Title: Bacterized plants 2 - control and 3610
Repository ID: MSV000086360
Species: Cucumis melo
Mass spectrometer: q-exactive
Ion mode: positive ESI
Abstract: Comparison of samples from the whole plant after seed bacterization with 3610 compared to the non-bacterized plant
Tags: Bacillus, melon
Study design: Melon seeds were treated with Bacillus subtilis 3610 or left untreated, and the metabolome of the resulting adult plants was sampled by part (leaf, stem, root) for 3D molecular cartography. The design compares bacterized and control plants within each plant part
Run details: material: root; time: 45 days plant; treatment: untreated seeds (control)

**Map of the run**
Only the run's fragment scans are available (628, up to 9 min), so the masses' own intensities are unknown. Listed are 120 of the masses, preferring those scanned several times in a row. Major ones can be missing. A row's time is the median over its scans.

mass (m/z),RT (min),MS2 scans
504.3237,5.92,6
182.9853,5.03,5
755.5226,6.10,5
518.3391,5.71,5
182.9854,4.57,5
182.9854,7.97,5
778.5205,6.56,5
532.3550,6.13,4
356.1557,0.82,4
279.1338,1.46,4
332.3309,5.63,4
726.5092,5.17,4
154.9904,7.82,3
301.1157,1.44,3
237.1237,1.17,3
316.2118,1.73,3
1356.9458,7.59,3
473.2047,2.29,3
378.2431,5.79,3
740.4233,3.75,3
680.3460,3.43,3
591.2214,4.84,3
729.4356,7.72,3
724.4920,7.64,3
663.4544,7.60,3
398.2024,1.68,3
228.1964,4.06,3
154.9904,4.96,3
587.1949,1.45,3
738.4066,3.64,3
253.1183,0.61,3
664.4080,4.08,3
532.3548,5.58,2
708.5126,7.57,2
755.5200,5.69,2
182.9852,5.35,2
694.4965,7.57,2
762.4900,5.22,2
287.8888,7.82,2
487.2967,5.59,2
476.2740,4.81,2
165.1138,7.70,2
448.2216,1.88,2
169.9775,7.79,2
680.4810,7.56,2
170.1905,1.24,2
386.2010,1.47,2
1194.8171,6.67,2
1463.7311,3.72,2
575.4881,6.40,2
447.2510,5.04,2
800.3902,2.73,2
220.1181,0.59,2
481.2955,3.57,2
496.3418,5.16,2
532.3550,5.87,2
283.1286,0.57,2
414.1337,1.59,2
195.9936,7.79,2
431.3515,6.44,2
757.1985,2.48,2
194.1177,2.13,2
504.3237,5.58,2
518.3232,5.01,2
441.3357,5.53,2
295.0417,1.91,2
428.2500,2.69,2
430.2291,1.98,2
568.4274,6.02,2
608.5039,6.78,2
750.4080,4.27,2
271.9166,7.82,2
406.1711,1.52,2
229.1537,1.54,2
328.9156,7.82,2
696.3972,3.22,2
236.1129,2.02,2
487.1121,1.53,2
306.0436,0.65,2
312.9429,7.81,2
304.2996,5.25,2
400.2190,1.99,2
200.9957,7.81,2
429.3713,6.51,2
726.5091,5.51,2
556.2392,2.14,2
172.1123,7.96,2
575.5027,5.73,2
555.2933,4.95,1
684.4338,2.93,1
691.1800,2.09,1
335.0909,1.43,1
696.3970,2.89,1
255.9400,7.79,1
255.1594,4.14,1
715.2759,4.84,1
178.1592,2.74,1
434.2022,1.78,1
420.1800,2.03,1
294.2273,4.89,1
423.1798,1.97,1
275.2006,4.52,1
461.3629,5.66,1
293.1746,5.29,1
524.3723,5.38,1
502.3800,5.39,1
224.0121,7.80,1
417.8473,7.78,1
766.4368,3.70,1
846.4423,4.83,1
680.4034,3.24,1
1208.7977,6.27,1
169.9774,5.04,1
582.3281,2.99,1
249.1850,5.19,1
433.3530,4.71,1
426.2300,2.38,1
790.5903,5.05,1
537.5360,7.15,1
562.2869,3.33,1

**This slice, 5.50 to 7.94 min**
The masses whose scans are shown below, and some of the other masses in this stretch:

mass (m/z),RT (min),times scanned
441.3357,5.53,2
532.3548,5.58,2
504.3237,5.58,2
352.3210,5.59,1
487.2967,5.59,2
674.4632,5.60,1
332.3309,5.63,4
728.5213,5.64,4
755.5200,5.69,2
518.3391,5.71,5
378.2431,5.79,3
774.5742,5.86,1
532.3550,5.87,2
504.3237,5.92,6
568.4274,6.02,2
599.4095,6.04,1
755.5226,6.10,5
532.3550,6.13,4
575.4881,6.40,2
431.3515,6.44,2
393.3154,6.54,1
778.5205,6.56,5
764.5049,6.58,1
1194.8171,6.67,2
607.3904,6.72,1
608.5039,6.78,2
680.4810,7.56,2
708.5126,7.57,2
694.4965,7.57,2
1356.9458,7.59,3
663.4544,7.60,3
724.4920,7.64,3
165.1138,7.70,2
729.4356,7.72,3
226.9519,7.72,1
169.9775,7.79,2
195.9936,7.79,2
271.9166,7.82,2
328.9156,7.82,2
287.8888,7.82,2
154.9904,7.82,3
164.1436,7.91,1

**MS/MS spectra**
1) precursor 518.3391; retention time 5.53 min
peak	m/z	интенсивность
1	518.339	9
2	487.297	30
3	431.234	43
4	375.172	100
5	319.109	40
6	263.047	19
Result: Neutral losses: CH5N to 487.297. Tentative formulas, best first: C30H49NO4P+, score 0.31.

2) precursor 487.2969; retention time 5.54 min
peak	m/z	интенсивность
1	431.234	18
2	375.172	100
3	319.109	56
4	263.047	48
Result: Tentatively CC(C)(C)c1cc2c(c(C(C)(C)C)c1)OP(=O)(O)Oc1c(cc(C(C)(C)C)cc1C(C)(C)C)C2 (C29H43O4P, [M+H]+). (p = 0.54). Likely class: Organic phosphoric acids and derivatives.
Assigned peaks:
- m/z 431.234 C25H36O4P+ loss of C4H8
- m/z 375.172 C21H28O4P+ loss of C8H16
- m/z 319.109 C17H20O4P+ loss of C12H24
- m/z 263.047 C13H12O4P+
Chance of each structure for C29H43O4P [M+H]+:
- CC(C)(C)c1cc2c(c(C(C)(C)C)c1)OP(=O)(O)Oc1c(cc(C(C)(C)C)cc1C(C)(C)C)C2 (54%)
- CC(C)(C)c1ccc2c(C(C)(C)C)c1Cc1c(C(C)(C)C)ccc(c1C(C)(C)C)OP(=O)(O)O2 (4%)
- COP1(=O)Oc2c(cc(C(C)(C)C)cc2C(C)(C)C)-c2cc(C(C)(C)C)cc(C(C)(C)C)c2O1 (4%)
- CC(C)(C)c1cc2c(c(C(C)(C)C)c1)Cc1c(cc(C(C)(C)C)cc1C(C)(C)C)OP(=O)(O)O2 (4%)
- none of these (34%)

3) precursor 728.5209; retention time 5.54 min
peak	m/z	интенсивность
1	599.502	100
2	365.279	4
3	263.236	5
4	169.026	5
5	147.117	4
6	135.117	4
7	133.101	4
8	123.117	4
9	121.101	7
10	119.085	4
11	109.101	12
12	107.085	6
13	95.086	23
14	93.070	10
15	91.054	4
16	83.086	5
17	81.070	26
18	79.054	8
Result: Ion formula probably C40H75NO8P+. (p = 0.85). Likely class: Glycerophospholipids.
Assigned peaks:
- m/z 599.502 C39H67O4+
- m/z 263.236 C18H31O+
- m/z 169.026 C4H10O5P+
- m/z 135.117 C10H15+
- m/z 133.101 C10H13+
- m/z 121.101 C9H13+
- m/z 119.085 C9H11+
- m/z 109.101 C8H13+
- m/z 107.085 C8H11+
- m/z 95.086 C7H11+
- m/z 93.070 C7H9+
- m/z 91.054 C7H7+
- m/z 83.086 C6H11+
- m/z 81.070 C6H9+
- m/z 79.054 C6H7+

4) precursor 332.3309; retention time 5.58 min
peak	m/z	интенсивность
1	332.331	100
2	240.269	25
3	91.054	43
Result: [M]+ of C23H42N; a weak lead is Benzyl-dimethyl-tetradecylammonium, CCCCCCCCCCCCCC[N+](C)(C)Cc1ccccc1 or something close to it. (p = 0.58). Likely class: Benzene and substituted derivatives.
Assigned peaks:
- m/z 332.331 C23H42N+ (precursor)
- m/z 240.269 C16H34N+ loss of C7H8
- m/z 91.054 C7H7+

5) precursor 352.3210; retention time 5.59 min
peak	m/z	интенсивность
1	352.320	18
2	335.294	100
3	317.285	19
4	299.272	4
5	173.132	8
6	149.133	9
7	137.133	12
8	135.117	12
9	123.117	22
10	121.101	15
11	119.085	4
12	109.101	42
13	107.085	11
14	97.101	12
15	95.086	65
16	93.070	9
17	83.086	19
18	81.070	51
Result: Tentatively the lipid FA 22:3 (C22H38O2, [M+NH4]+). (p = 0.55).
Assigned peaks:
- m/z 352.320 C22H42NO2+ (precursor)
- m/z 335.294 C22H39O2+ loss of NH3
- m/z 317.285 C22H37O+ loss of H2O + NH3
- m/z 173.132 C13H17+
- m/z 149.133 C11H17+
- m/z 137.133 C10H17+
- m/z 135.117 C10H15+
- m/z 123.117 C9H15+
- m/z 121.101 C9H13+
- m/z 109.101 C8H13+
- m/z 107.085 C8H11+
- m/z 97.101 C7H13+
- m/z 95.086 C7H11+
- m/z 93.070 C7H9+
- m/z 83.086 C6H11+
- m/z 81.070 C6H9+

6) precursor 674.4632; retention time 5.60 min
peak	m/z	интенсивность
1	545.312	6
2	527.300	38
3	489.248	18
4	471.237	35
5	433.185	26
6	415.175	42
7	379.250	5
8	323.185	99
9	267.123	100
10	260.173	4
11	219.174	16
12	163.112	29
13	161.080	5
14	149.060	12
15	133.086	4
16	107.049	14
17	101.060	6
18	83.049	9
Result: Likely CC(C)(C)c1cc(CCC(=O)OCC(CO)(CO)COC(=O)CCc2cc(C(C)(C)C)c(O)c(C(C)(C)C)c2)cc(C(C)(C)C)c1O (C39H60O8, [M+NH4]+). (p = 0.77). Likely class: Benzene and substituted derivatives.
Assigned peaks:
- m/z 545.312 C31H45O8+ loss of C8H19N
- m/z 489.248 C27H37O8+ loss of C12H27N
- m/z 433.185 C23H29O8+
- m/z 323.185 C18H27O5+
- m/z 267.123 C14H19O5+
- m/z 219.174 C15H23O+
- m/z 163.112 C11H15O+
- m/z 161.080 C7H13O4+
- m/z 149.060 C9H9O2+
- m/z 107.049 C7H7O+ hydroxybenzyl
- m/z 101.060 C5H9O2+
- m/z 83.049 C5H7O+
Chance of each structure for C39H60O8 [M+NH4]+:
- CC(C)(C)c1cc(CCC(=O)OCC(CO)(CO)COC(=O)CCc2cc(C(C)(C)C)c(O)c(C(C)(C)C)c2)cc(C(C)(C)C)c1O (77%)
- none of these (23%)

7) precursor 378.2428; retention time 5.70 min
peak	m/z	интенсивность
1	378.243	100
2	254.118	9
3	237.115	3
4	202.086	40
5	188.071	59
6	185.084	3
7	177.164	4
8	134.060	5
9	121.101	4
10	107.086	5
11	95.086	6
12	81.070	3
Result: Ion formula C25H32NO2+; adduct and structure open. (p = 0.99).
Assigned peaks:
- m/z 378.243 C25H32NO2+ (precursor)
- m/z 254.118 C16H16NO2+ loss of C9H16
- m/z 202.086 C12H12NO2+ loss of C13H20
- m/z 188.071 C11H10NO2+ loss of C14H22
- m/z 177.164 C13H21+
- m/z 134.060 C8H8NO+
- m/z 121.101 C9H13+
- m/z 107.086 C8H11+
- m/z 95.086 C7H11+
- m/z 81.070 C6H9+

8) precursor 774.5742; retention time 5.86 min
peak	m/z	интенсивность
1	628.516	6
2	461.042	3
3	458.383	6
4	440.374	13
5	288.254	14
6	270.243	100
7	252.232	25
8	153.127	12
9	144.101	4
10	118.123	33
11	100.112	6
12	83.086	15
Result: [M+H]+ of C42H79NO11; a weak lead is Rhizoleucinoside, CCCCCCCC(CC(=O)NC(CO)CC(C)C)OC(=O)CC(CCCCCCC)OC(=O)CC(CCCCCCC)OC1OC(C)C(O)C(O)C1O or something close to it. (p = 0.53). Likely class: Fatty Acyls.
Assigned peaks:
- m/z 628.516 C36H70NO7+ loss of C6H10O4
- m/z 458.383 C26H52NO5+
- m/z 440.374 C26H50NO4+
- m/z 288.254 C16H34NO3+
- m/z 270.243 C16H32NO2+
- m/z 252.232 C16H30NO+
- m/z 153.127 C10H17O+
- m/z 118.123 C6H16NO+
- m/z 100.112 C6H14N+
- m/z 83.086 C6H11+

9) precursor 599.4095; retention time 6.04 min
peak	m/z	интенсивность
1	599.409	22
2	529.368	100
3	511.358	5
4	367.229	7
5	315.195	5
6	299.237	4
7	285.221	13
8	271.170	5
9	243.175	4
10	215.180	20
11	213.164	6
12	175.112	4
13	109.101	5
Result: Ion formula probably C40H55O4+. (p = 0.71).
Assigned peaks:
- m/z 599.409 C40H55O4+ (precursor)
- m/z 529.368 C36H49O3+ loss of C4H6O
- m/z 511.358 C36H47O2+ loss of C4H8O2
- m/z 315.195 C20H27O3+
- m/z 299.237 C21H31O+
- m/z 285.221 C20H29O+
- m/z 271.170 C18H23O2+
- m/z 243.175 C17H23O+
- m/z 215.180 C16H23+
- m/z 213.164 C16H21+
- m/z 109.101 C8H13+

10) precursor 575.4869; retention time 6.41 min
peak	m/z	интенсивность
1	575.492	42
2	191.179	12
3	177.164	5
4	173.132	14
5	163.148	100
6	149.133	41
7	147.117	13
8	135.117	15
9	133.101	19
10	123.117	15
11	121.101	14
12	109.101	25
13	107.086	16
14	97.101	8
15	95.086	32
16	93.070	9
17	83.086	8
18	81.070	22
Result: Small ions: 173.132 C13H17+, 163.148 C12H19+, 149.133 C11H17+, 147.117 C11H15+, 135.117 C10H15+, 133.101 C10H13+, 123.117 C9H15+, 121.101 C9H13+, 109.101 C8H13+, 107.086 C8H11+, 97.101 C7H13+, 95.086 C7H11+, 93.070 C7H9+, 83.086 C6H11+, 81.070 C6H9+. Tentative formulas, best first: C33H67O7+, score 0.33; C37H67O2S+, score 0.09.

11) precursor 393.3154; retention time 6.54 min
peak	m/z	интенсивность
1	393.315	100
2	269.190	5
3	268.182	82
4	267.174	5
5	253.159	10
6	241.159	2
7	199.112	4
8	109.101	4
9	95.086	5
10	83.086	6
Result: Tentatively Ergosta-4,6,8(14),22-tetraen-3-one, CC(C)C(C)C=CC(C)C1CCC2=C3C=CC4=CC(=O)CCC4(C)C3CCC21C (C28H40O, [M+H]+). (p = 0.53).
Assigned peaks:
- m/z 393.315 C28H41O+ (precursor)
- m/z 269.190 C19H25O+ loss of C9H16
- m/z 268.182 C19H24O+•
- m/z 267.174 C19H23O+ loss of C9H18
- m/z 253.159 C18H21O+ loss of C10H20
- m/z 199.112 C14H15O+ loss of C14H26
- m/z 109.101 C8H13+
- m/z 95.086 C7H11+
- m/z 83.086 C6H11+
Chance of each structure for C28H40O [M+H]+:
- Ergosta-4,6,8(14),22-tetraen-3-one, CC(C)C(C)C=CC(C)C1CCC2=C3C=CC4=CC(=O)CCC4(C)C3CCC21C (53%)
- none of these (47%)

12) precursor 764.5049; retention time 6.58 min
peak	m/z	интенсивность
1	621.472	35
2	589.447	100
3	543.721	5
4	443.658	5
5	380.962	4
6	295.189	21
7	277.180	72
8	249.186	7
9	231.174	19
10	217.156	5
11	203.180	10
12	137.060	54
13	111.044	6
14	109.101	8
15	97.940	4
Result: Small ions: 111.044 C6H7O2+, 109.101 C8H13+.

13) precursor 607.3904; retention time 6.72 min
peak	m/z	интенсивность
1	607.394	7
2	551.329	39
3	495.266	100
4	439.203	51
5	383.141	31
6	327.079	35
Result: C38H56O4P+; most likely C38H55O4P as [M+H]+. No structure assigned. (p = 0.86).
Assigned peaks:
- m/z 607.394 C38H56O4P+ (precursor)
- m/z 551.329 C34H48O4P+ loss of C4H8
- m/z 495.266 C30H40O4P+ loss of C8H16
- m/z 439.203 C26H32O4P+ loss of C12H24
- m/z 383.141 C22H24O4P+
- m/z 327.079 C18H16O4P+
Chance of each structure for C38H55O4P [M+H]+:
- CC(C)(C)c1ccc(OP(=O)(Oc2ccc(C(C)(C)C)cc2C(C)(C)C)Oc2ccc(C(C)(C)C)cc2C(C)(C)C)cc1 (in silico) (16%)
- (2-tert-butylphenyl) bis(2,4-ditert-butylphenyl) phosphate, CC(C)(C)c1ccc(OP(=O)(Oc2ccccc2C(C)(C)C)Oc2ccc(C(C)(C)C)cc2C(C)(C)C)c(C(C)(C)C)c1 (4%)
- none of these (80%)

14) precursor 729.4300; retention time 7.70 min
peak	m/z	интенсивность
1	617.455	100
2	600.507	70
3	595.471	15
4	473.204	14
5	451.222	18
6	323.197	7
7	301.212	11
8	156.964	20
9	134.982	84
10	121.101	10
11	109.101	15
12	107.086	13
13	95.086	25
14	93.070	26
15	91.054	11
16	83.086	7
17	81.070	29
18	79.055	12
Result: Small ions: 121.101 C9H13+, 109.101 C8H13+, 107.086 C8H11+, 95.086 C7H11+, 93.070 C7H9+, 91.054 C7H7+, 83.086 C6H11+, 81.070 C6H9+, 79.055 C6H7+.

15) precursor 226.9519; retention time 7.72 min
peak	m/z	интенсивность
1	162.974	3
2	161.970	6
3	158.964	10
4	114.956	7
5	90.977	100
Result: Reads as salt cluster ion. (p = 0.80)

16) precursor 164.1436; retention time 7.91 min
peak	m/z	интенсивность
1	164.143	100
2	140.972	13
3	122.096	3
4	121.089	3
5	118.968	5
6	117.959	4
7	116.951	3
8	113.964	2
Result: Neutral losses: C3H6 to 122.096. Small ions: 122.096 C8H12N+.

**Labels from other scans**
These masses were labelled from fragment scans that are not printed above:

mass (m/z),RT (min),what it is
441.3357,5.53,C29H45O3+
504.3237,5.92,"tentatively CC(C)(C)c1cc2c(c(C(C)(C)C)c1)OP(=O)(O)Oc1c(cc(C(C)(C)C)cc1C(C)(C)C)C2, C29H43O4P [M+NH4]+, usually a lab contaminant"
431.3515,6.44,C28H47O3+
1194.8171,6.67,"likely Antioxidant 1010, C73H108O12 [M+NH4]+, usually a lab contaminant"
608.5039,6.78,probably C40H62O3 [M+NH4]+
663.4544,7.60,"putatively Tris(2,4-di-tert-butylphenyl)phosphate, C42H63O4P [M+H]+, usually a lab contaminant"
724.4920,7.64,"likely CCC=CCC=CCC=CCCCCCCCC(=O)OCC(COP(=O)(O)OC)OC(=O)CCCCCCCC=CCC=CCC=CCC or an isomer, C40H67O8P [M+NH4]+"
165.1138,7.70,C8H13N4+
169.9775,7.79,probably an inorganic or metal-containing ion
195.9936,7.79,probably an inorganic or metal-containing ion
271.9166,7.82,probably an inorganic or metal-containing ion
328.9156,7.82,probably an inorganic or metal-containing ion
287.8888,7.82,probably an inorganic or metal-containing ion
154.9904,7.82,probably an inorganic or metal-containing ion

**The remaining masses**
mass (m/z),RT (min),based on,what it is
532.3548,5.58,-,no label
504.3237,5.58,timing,"probably [M+NH4]+ of the molecule that gives 487.2967 (C29H43O4P), usually a lab contaminant"
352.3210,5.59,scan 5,"tentatively FA 22:3, C22H38O2 [M+NH4]+"
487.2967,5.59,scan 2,"tentatively CC(C)(C)c1cc2c(c(C(C)(C)C)c1)OP(=O)(O)Oc1c(cc(C(C)(C)C)cc1C(C)(C)C)C2, C29H43O4P [M+H]+, usually a lab contaminant"
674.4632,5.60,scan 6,"likely CC(C)(C)c1cc(CCC(=O)OCC(CO)(CO)COC(=O)CCc2cc(C(C)(C)C)c(O)c(C(C)(C)C)c2)cc(C(C)(C)C)c1O, C39H60O8 [M+NH4]+, usually a lab contaminant"
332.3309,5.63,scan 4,"tentatively Benzyl-dimethyl-tetradecylammonium or an isomer, C23H42N [M]+, usually a lab contaminant"
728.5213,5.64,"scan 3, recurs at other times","tentatively C40H75NO8P+ (perhaps background, or a peak's tail)"
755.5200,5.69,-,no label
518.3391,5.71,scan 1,no label
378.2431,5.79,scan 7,C25H32NO2+
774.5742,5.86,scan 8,"tentatively Rhizoleucinoside or an isomer, C42H79NO11 [M+H]+"
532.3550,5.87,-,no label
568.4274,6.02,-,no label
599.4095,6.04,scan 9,tentatively C40H55O4+
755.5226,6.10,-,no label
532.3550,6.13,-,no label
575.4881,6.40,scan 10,no label
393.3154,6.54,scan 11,"tentatively Ergosta-4,6,8(14),22-tetraen-3-one, C28H40O [M+H]+"
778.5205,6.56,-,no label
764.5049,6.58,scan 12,no label
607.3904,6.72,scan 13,probably C38H55O4P [M+H]+
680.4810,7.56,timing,"probably [M+NH4]+ of the molecule that gives 663.4544 (putatively Tris(2,4-di-tert-butylphenyl)phosphate), usually a lab contaminant"
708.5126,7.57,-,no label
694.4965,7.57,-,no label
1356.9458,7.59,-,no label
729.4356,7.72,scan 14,no label
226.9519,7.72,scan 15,probably a salt cluster ion
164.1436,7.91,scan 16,no label

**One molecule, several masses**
- At 5.59 min, 2 masses probably come from one molecule, tentatively CC(C)(C)c1cc2c(c(C(C)(C)C)c1)OP(=O)(O)Oc1c(cc(C(C)(C)C)cc1C(C)(C)C)C2 (C29H43O4P), usually a lab contaminant: 487.2967 [M+H]+ and 504.3237 [M+NH4]+.
- At 7.60 min, 2 masses probably come from one molecule, putatively Tris(2,4-di-tert-butylphenyl)phosphate (C42H63O4P), usually a lab contaminant: 663.4544 [M+H]+ and 680.4810 [M+NH4]+.